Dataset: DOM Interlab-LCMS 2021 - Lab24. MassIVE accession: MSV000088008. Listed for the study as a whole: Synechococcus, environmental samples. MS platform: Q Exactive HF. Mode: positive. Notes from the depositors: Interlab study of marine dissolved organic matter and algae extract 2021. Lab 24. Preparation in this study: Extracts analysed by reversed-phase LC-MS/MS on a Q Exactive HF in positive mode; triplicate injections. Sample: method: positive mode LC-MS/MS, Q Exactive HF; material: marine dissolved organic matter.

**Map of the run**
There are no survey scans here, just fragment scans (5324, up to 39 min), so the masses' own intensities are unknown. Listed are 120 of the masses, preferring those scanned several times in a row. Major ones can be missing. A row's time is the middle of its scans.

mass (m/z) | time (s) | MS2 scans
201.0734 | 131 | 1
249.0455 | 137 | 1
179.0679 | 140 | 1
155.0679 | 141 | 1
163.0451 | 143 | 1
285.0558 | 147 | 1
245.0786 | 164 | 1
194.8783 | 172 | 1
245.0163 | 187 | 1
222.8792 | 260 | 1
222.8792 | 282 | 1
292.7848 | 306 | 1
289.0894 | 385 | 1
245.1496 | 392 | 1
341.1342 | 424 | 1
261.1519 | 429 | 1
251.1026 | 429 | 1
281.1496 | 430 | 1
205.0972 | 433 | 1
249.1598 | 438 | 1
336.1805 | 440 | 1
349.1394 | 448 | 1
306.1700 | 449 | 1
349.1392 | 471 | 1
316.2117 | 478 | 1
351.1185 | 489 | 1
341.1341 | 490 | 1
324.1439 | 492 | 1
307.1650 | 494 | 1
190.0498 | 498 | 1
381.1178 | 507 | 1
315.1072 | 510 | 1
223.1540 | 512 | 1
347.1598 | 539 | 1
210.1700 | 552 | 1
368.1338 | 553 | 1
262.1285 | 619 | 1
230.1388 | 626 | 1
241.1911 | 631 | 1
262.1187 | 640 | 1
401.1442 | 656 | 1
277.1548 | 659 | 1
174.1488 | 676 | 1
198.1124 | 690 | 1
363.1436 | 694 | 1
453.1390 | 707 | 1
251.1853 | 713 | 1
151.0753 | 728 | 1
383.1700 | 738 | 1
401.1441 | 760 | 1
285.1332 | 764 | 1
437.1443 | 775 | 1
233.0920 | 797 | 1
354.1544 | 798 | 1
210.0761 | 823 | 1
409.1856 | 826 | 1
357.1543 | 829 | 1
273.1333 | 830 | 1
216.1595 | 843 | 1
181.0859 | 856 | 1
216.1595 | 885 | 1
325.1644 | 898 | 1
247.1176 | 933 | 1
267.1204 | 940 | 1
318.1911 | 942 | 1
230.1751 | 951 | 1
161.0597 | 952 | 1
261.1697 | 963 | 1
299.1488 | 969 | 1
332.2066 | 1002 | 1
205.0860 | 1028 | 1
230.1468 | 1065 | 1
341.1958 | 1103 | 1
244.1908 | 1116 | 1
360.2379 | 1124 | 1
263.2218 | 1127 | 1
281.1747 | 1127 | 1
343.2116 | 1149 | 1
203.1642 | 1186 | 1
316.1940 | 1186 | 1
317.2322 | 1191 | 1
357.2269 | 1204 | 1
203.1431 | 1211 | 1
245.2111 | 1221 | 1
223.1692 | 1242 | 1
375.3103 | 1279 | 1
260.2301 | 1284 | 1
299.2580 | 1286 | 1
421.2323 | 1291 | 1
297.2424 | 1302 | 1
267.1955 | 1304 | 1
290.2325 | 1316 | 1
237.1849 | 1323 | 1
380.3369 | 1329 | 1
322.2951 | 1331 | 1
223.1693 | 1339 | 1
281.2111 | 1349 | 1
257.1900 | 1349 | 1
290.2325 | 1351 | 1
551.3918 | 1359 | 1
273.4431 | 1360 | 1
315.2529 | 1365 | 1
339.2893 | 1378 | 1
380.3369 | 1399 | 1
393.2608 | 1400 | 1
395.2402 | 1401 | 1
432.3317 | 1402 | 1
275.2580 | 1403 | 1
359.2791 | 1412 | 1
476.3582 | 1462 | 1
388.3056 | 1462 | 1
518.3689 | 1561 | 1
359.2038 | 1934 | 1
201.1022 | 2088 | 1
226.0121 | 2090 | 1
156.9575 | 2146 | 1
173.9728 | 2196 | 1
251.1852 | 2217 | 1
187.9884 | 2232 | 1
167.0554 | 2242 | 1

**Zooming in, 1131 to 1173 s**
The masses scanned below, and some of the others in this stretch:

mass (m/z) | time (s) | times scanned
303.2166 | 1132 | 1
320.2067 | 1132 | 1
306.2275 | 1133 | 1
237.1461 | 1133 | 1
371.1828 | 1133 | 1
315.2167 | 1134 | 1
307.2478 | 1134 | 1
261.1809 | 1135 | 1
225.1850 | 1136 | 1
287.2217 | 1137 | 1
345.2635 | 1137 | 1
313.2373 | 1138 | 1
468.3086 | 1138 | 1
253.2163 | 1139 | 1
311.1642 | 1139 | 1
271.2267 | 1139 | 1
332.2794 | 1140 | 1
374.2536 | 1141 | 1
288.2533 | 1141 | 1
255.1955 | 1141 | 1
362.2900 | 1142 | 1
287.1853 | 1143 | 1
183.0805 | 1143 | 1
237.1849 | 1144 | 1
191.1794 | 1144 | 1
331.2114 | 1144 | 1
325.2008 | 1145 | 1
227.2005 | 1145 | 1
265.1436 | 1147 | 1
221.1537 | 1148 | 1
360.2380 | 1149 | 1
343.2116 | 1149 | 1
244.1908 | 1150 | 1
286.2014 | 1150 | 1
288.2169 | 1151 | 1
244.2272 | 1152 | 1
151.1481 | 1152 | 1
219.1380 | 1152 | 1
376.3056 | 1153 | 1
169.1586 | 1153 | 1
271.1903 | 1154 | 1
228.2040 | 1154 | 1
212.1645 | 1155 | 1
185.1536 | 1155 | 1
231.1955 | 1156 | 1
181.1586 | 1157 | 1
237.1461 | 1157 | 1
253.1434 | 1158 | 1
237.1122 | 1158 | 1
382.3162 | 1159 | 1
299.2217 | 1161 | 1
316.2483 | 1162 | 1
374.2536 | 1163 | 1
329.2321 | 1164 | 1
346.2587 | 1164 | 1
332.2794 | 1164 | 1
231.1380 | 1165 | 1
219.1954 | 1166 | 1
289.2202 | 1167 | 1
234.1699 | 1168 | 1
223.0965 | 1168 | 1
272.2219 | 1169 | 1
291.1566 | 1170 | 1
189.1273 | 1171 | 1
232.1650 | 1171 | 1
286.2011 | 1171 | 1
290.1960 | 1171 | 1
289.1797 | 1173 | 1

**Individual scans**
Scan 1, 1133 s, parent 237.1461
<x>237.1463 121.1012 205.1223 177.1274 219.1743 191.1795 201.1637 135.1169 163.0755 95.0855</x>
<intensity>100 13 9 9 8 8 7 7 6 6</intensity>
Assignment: Ion C12H22NaO3+, likely [M+Na]+ of C12H22O3; structure open. This ion alone may not settle the call. (p = 0.89)

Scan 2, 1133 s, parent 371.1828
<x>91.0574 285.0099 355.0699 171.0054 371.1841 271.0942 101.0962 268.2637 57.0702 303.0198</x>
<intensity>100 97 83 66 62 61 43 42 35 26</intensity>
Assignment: Tentative composition C20H28NaO5+. Some main peaks are unassigned, so the spectrum may be mixed.

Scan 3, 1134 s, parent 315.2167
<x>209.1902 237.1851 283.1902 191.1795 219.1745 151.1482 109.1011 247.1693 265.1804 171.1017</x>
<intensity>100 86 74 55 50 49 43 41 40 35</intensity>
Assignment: Ion C17H31O5+, likely [M+H]+ of C17H30O5; structure open. (p = 0.89)

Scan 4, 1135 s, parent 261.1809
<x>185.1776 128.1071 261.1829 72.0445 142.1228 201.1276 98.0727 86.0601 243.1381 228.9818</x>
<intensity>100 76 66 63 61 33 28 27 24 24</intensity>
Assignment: Tentative formulas, best first: C12H25N2O4+, score 0.23. Small ions: 142.1228 C8H16NO+, 128.1071 C7H14NO+, 86.0601 C4H8NO+, 72.0445 C3H6NO+.

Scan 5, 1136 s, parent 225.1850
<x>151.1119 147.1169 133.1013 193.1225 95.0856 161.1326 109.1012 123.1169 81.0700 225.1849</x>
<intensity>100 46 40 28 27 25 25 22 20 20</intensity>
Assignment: Ion C14H25O2+, likely [M+H]+ of C14H24O2; structure open. (p = 0.76)

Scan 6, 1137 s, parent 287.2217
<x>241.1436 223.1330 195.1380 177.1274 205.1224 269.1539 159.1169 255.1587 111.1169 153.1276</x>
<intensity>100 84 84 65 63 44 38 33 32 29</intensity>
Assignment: The ion is C16H31O4+. This scan alone may not settle the call.

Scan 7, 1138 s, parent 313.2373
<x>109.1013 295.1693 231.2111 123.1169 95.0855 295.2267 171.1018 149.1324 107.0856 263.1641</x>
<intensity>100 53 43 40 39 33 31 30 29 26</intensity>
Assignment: Ion C18H33O4+, likely [M+H]+ of C18H32O4; structure open. (p = 0.78)

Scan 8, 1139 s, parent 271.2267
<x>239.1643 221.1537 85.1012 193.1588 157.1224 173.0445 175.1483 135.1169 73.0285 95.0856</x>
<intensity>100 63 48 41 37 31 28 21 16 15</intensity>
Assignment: Tentative composition C16H31O3+. This ion alone may not settle the call. (p = 0.89)

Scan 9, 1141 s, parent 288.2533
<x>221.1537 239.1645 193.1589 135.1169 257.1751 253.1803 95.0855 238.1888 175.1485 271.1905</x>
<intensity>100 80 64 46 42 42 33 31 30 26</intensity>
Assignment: Tentative composition C16H34NO3+.

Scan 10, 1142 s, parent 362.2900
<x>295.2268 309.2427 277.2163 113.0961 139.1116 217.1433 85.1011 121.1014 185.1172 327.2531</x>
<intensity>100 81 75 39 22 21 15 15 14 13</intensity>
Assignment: A weak lead: FA 18:1;O3 methyl ester, C19H36O5, [M+NH4]+. (p = 0.55)

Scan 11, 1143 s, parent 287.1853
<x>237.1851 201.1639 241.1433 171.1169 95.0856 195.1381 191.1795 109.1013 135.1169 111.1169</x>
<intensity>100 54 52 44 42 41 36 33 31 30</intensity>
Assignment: Ion C15H27O5+, likely [M+H]+ of C15H26O5; structure open. (p = 0.76)

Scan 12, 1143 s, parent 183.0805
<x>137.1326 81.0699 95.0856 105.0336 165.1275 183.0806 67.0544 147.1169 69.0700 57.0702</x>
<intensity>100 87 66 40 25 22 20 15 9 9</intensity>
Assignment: Tentative composition C13H11O+.

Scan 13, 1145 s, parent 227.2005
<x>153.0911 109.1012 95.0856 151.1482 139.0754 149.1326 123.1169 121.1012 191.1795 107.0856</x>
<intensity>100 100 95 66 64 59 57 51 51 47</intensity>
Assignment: Ion C14H27O2+, likely [M+H]+ of C14H26O2; structure open. (p = 0.91)

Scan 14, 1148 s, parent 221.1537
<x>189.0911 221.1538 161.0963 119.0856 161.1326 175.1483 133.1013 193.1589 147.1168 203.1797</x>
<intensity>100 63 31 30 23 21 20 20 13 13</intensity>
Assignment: The ion is C14H21O2+. (p = 1.00)

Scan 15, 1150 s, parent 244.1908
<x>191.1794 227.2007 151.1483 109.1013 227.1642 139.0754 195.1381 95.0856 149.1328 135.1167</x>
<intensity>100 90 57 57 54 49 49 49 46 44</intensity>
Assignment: Losses from the precursor: NH3 to 227.1642. Small ions: 151.1483 C11H19+, 109.1013 C8H13+, 95.0856 C7H11+.

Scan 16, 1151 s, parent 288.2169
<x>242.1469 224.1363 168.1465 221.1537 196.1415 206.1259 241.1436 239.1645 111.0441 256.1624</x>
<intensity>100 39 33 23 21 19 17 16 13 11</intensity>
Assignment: Ion C15H30NO4+, likely [M+NH4]+ of C15H26O4; structure open. Some main peaks are unassigned, so the spectrum may be mixed.

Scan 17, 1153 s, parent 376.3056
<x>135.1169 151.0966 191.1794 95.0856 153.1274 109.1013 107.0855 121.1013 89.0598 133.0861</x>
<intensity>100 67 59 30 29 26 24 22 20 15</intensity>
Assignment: Ion C20H42NO5+, likely [M+NH4]+ of C20H38O5; structure open. (p = 0.87)

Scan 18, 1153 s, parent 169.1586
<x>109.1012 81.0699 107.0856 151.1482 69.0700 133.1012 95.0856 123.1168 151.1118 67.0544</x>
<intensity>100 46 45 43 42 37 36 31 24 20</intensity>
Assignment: Ion C11H21O+, likely [M+H]+ of C11H20O; structure open. (p = 0.88).
Chance of each structure for C11H20O [M+H]+: 4,8-Dimethylnona-3,7-dien-2-ol, CC(C)=CCCC(C)=CC(C)O, p=5%; 5,7-dimethylnon-5-en-2-one, CCC(C)C=C(C)CCC(C)=O, p=5%; 6,8-dimethylnon-5-en-2-one, CC(=O)CCC=C(C)CC(C)C, p=5%; 5-methyldec-5-en-2-one, CCCCC=C(C)CCC(C)=O, p=5%; not listed, p=80%

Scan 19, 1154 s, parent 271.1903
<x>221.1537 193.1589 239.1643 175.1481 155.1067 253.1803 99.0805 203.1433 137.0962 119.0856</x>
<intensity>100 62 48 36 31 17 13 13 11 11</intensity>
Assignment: A weak lead: FA 14:2;O2 methyl ester, C15H26O4, [M+H]+. (p = 0.52)

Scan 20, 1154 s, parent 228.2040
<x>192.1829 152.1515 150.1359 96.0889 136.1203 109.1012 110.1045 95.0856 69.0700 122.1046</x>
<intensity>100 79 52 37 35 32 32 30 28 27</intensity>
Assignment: The ion is C14H27O2+. The selected precursor is its M+1 isotope peak.

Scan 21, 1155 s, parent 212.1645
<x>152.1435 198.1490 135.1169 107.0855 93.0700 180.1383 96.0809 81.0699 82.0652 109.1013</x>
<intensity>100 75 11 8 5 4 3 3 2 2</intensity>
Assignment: Ion C12H22NO2+, likely [M+H]+ of C12H21NO2; structure open. (p = 0.88).
Chance of each structure for C12H21NO2 [M+H]+: methyl 10-cyanodecanoate, COC(=O)CCCCCCCCCC#N, p=27%; not listed, p=73%

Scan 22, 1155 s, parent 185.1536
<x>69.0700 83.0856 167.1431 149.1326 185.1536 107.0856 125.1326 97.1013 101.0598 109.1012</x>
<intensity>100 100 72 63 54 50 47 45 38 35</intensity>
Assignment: [M+H]+ of C11H20O2; probably delta-Undecalactone, CCCCCCC1CCCC(=O)O1 or a near isomer. (p = 0.77).
Chance of each structure: delta-Undecalactone, CCCCCCC1CCCC(=O)O1 as [M+H]+, p=15%; 11-hydroxyundecanoic acid, O=C(O)CCCCCCCCCCO as [M+H-H2O]+, p=6%; CCCCCCC1(C)CCC(=O)O1 as [M+H]+, p=4%; not listed, p=75%

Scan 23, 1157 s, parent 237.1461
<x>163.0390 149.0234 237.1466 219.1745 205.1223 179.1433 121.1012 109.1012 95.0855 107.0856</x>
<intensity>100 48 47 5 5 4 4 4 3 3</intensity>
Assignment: The ion is C12H22NaO3+. This ion alone may not settle the call. Some main peaks are unassigned, so the spectrum may be mixed.

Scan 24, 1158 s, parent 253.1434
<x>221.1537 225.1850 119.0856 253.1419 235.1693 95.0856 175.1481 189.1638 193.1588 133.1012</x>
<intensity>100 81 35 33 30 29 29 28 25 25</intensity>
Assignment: The ion is C14H21O4+. (p = 1.00)

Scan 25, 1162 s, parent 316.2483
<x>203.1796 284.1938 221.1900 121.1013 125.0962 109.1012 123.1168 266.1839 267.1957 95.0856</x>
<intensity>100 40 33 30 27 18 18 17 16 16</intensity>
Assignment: Ion C17H34NO4+, likely [M+NH4]+ of C17H30O4; structure open. (p = 0.89)

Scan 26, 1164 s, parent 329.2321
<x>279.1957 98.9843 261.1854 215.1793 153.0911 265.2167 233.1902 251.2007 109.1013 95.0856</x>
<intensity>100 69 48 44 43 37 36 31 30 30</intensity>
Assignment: Ion C18H33O5+, likely [M+H]+ of C18H32O5; structure open. (p = 0.88)

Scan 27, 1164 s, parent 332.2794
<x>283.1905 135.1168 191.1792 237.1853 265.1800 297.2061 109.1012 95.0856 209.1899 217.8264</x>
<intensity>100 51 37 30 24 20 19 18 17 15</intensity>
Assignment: The ion is C18H38NO4+. This scan alone may not settle the call. Some main peaks are unassigned, so the spectrum may be mixed.

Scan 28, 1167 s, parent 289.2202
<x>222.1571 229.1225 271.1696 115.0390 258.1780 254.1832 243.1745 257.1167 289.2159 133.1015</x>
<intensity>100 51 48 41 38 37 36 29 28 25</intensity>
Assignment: Losses from the precursor: CH5N to 258.1780, H2O + NH3 to 254.1832.

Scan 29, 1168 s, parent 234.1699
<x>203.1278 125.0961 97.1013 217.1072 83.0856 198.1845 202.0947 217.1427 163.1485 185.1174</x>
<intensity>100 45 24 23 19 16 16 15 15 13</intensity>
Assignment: Tentative formulas, best first: C11H24NO4+, score 0.77. Top candidate: [M+NH4]+ of C11H20O4. Losses from the precursor: NH3 to 217.1427, CH5N to 203.1278. Small ions: 97.1013 C7H13+, 83.0856 C6H11+.

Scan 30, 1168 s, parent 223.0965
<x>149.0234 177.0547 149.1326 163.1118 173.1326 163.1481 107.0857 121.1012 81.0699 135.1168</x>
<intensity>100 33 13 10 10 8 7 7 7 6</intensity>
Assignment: Tentatively Diethyl phthalate, CCOC(=O)c1ccccc1C(=O)OCC or a related isomer (C12H14O4, [M+H]+). (p = 0.58).
Chance of each structure for C12H14O4 [M+H]+: Diethyl phthalate, CCOC(=O)c1ccccc1C(=O)OCC, p=22%; not listed, p=78%

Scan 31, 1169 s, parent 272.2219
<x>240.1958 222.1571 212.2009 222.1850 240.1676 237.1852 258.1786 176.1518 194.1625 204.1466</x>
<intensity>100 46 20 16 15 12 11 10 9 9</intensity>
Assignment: Ion C15H30NO3+, likely [M+H]+ of C15H29NO3; structure open. (p = 0.83)

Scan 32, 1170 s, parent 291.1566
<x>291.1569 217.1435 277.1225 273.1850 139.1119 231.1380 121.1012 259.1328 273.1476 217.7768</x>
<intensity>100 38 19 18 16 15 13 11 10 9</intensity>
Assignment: Tentative composition C15H24NaO4+. This ion alone may not settle the call. (p = 0.87)

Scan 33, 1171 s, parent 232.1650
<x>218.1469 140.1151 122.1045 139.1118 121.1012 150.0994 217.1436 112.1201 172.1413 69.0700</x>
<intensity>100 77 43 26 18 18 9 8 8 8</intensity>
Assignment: Small ions: 69.0700 C5H9+.

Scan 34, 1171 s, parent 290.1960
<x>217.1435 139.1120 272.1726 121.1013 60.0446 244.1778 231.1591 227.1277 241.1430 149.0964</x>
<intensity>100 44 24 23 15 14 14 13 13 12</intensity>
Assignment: Tentative composition C14H28NO5+. (p = 0.83)

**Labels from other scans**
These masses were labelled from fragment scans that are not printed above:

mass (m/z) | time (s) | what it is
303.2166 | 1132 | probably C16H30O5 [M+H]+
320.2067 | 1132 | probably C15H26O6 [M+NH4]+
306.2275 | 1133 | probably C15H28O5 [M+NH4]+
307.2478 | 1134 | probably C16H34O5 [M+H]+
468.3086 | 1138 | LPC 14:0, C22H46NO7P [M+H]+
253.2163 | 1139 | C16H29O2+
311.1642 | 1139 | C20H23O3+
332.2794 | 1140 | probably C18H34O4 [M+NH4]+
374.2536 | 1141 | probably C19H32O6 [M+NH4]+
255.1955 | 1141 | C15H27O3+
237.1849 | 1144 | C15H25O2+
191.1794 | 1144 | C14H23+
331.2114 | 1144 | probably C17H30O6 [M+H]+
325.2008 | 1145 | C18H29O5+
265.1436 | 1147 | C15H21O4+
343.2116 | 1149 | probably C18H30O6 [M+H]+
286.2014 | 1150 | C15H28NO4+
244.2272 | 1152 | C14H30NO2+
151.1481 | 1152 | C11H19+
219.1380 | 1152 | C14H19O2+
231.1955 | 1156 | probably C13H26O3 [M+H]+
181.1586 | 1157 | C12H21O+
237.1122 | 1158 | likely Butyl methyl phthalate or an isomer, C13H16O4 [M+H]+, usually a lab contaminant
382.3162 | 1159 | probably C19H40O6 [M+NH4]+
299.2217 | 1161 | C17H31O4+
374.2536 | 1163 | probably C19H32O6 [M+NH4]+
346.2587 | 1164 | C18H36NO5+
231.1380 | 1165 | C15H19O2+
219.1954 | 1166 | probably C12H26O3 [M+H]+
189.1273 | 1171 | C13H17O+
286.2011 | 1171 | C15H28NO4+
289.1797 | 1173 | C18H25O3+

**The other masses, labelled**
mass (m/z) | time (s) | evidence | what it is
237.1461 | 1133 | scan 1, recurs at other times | probably C12H22O3 [M+Na]+ (perhaps background, or a peak's tail)
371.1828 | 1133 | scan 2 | tentatively C20H28NaO5+ (the spectrum may be mixed)
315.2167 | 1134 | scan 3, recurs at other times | probably C17H30O5 [M+H]+ (perhaps background, or a peak's tail)
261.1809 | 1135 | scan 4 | unlabelled
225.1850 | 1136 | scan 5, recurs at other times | probably C14H24O2 [M+H]+ (perhaps background, or a peak's tail)
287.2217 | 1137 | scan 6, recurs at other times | probably C16H31O4+ (perhaps background, or a peak's tail)
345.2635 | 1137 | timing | probably [M+H]+ of the molecule that gives 362.2900 (tentatively FA 18:1;O3 methyl ester)
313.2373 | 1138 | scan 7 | probably C18H32O4 [M+H]+
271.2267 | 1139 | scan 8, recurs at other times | tentatively C16H31O3+ (perhaps background, or a peak's tail)
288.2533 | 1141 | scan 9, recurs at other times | tentatively C16H34NO3+ (perhaps background, or a peak's tail)
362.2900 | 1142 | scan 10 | tentatively FA 18:1;O3 methyl ester, C19H36O5 [M+NH4]+
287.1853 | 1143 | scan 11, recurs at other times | probably C15H26O5 [M+H]+ (perhaps background, or a peak's tail)
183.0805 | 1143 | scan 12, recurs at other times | tentatively C13H11O+ (perhaps background, or a peak's tail)
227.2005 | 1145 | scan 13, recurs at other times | probably C14H26O2 [M+H]+ (perhaps background, or a peak's tail)
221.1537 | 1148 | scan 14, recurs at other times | C14H21O2+ (perhaps background, or a peak's tail)
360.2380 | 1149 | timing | probably [M+NH4]+ of the molecule that gives 343.2116 (C18H30O6)
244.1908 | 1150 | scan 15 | unlabelled
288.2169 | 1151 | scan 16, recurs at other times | probably C15H26O4 [M+NH4]+ (the spectrum may be mixed) (perhaps background, or a peak's tail)
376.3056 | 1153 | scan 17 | probably C20H38O5 [M+NH4]+
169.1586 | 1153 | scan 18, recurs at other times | probably C11H20O [M+H]+ (perhaps background, or a peak's tail)
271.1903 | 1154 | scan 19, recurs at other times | tentatively FA 14:2;O2 methyl ester, C15H26O4 [M+H]+ (perhaps background, or a peak's tail)
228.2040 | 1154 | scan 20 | perhaps an isotope peak of C14H27O2+
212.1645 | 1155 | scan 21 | probably C12H21NO2 [M+H]+
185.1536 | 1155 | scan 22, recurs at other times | likely delta-Undecalactone or an isomer, C11H20O2 [M+H]+ (perhaps background, or a peak's tail)
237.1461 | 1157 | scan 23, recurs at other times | probably C12H22NaO3+ (the spectrum may be mixed) (perhaps background, or a peak's tail)
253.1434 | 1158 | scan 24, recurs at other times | C14H21O4+ (perhaps background, or a peak's tail)
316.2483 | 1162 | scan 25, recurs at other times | probably C17H30O4 [M+NH4]+ (perhaps background, or a peak's tail)
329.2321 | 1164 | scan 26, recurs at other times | probably C18H32O5 [M+H]+ (perhaps background, or a peak's tail)
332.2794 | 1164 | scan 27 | probably C18H38NO4+ (the spectrum may be mixed)
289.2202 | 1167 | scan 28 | unlabelled
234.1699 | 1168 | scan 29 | unlabelled
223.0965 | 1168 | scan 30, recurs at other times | tentatively Diethyl phthalate or an isomer, C12H14O4 [M+H]+, usually a lab contaminant (perhaps background, or a peak's tail)
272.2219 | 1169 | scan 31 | probably C15H29NO3 [M+H]+
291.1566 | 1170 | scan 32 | tentatively C15H24NaO4+
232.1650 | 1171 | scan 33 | unlabelled
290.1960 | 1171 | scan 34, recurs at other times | tentatively C14H28NO5+ (perhaps background, or a peak's tail)

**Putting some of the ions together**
- At 1142 s, 2 masses probably come from one molecule, tentatively FA 18:1;O3 methyl ester (C19H36O5): 362.2900 [M+NH4]+ and 345.2635 [M+H]+.
- At 1149 s, 2 masses probably come from one molecule, C18H30O6: 343.2116 [M+H]+ and 360.2380 [M+NH4]+.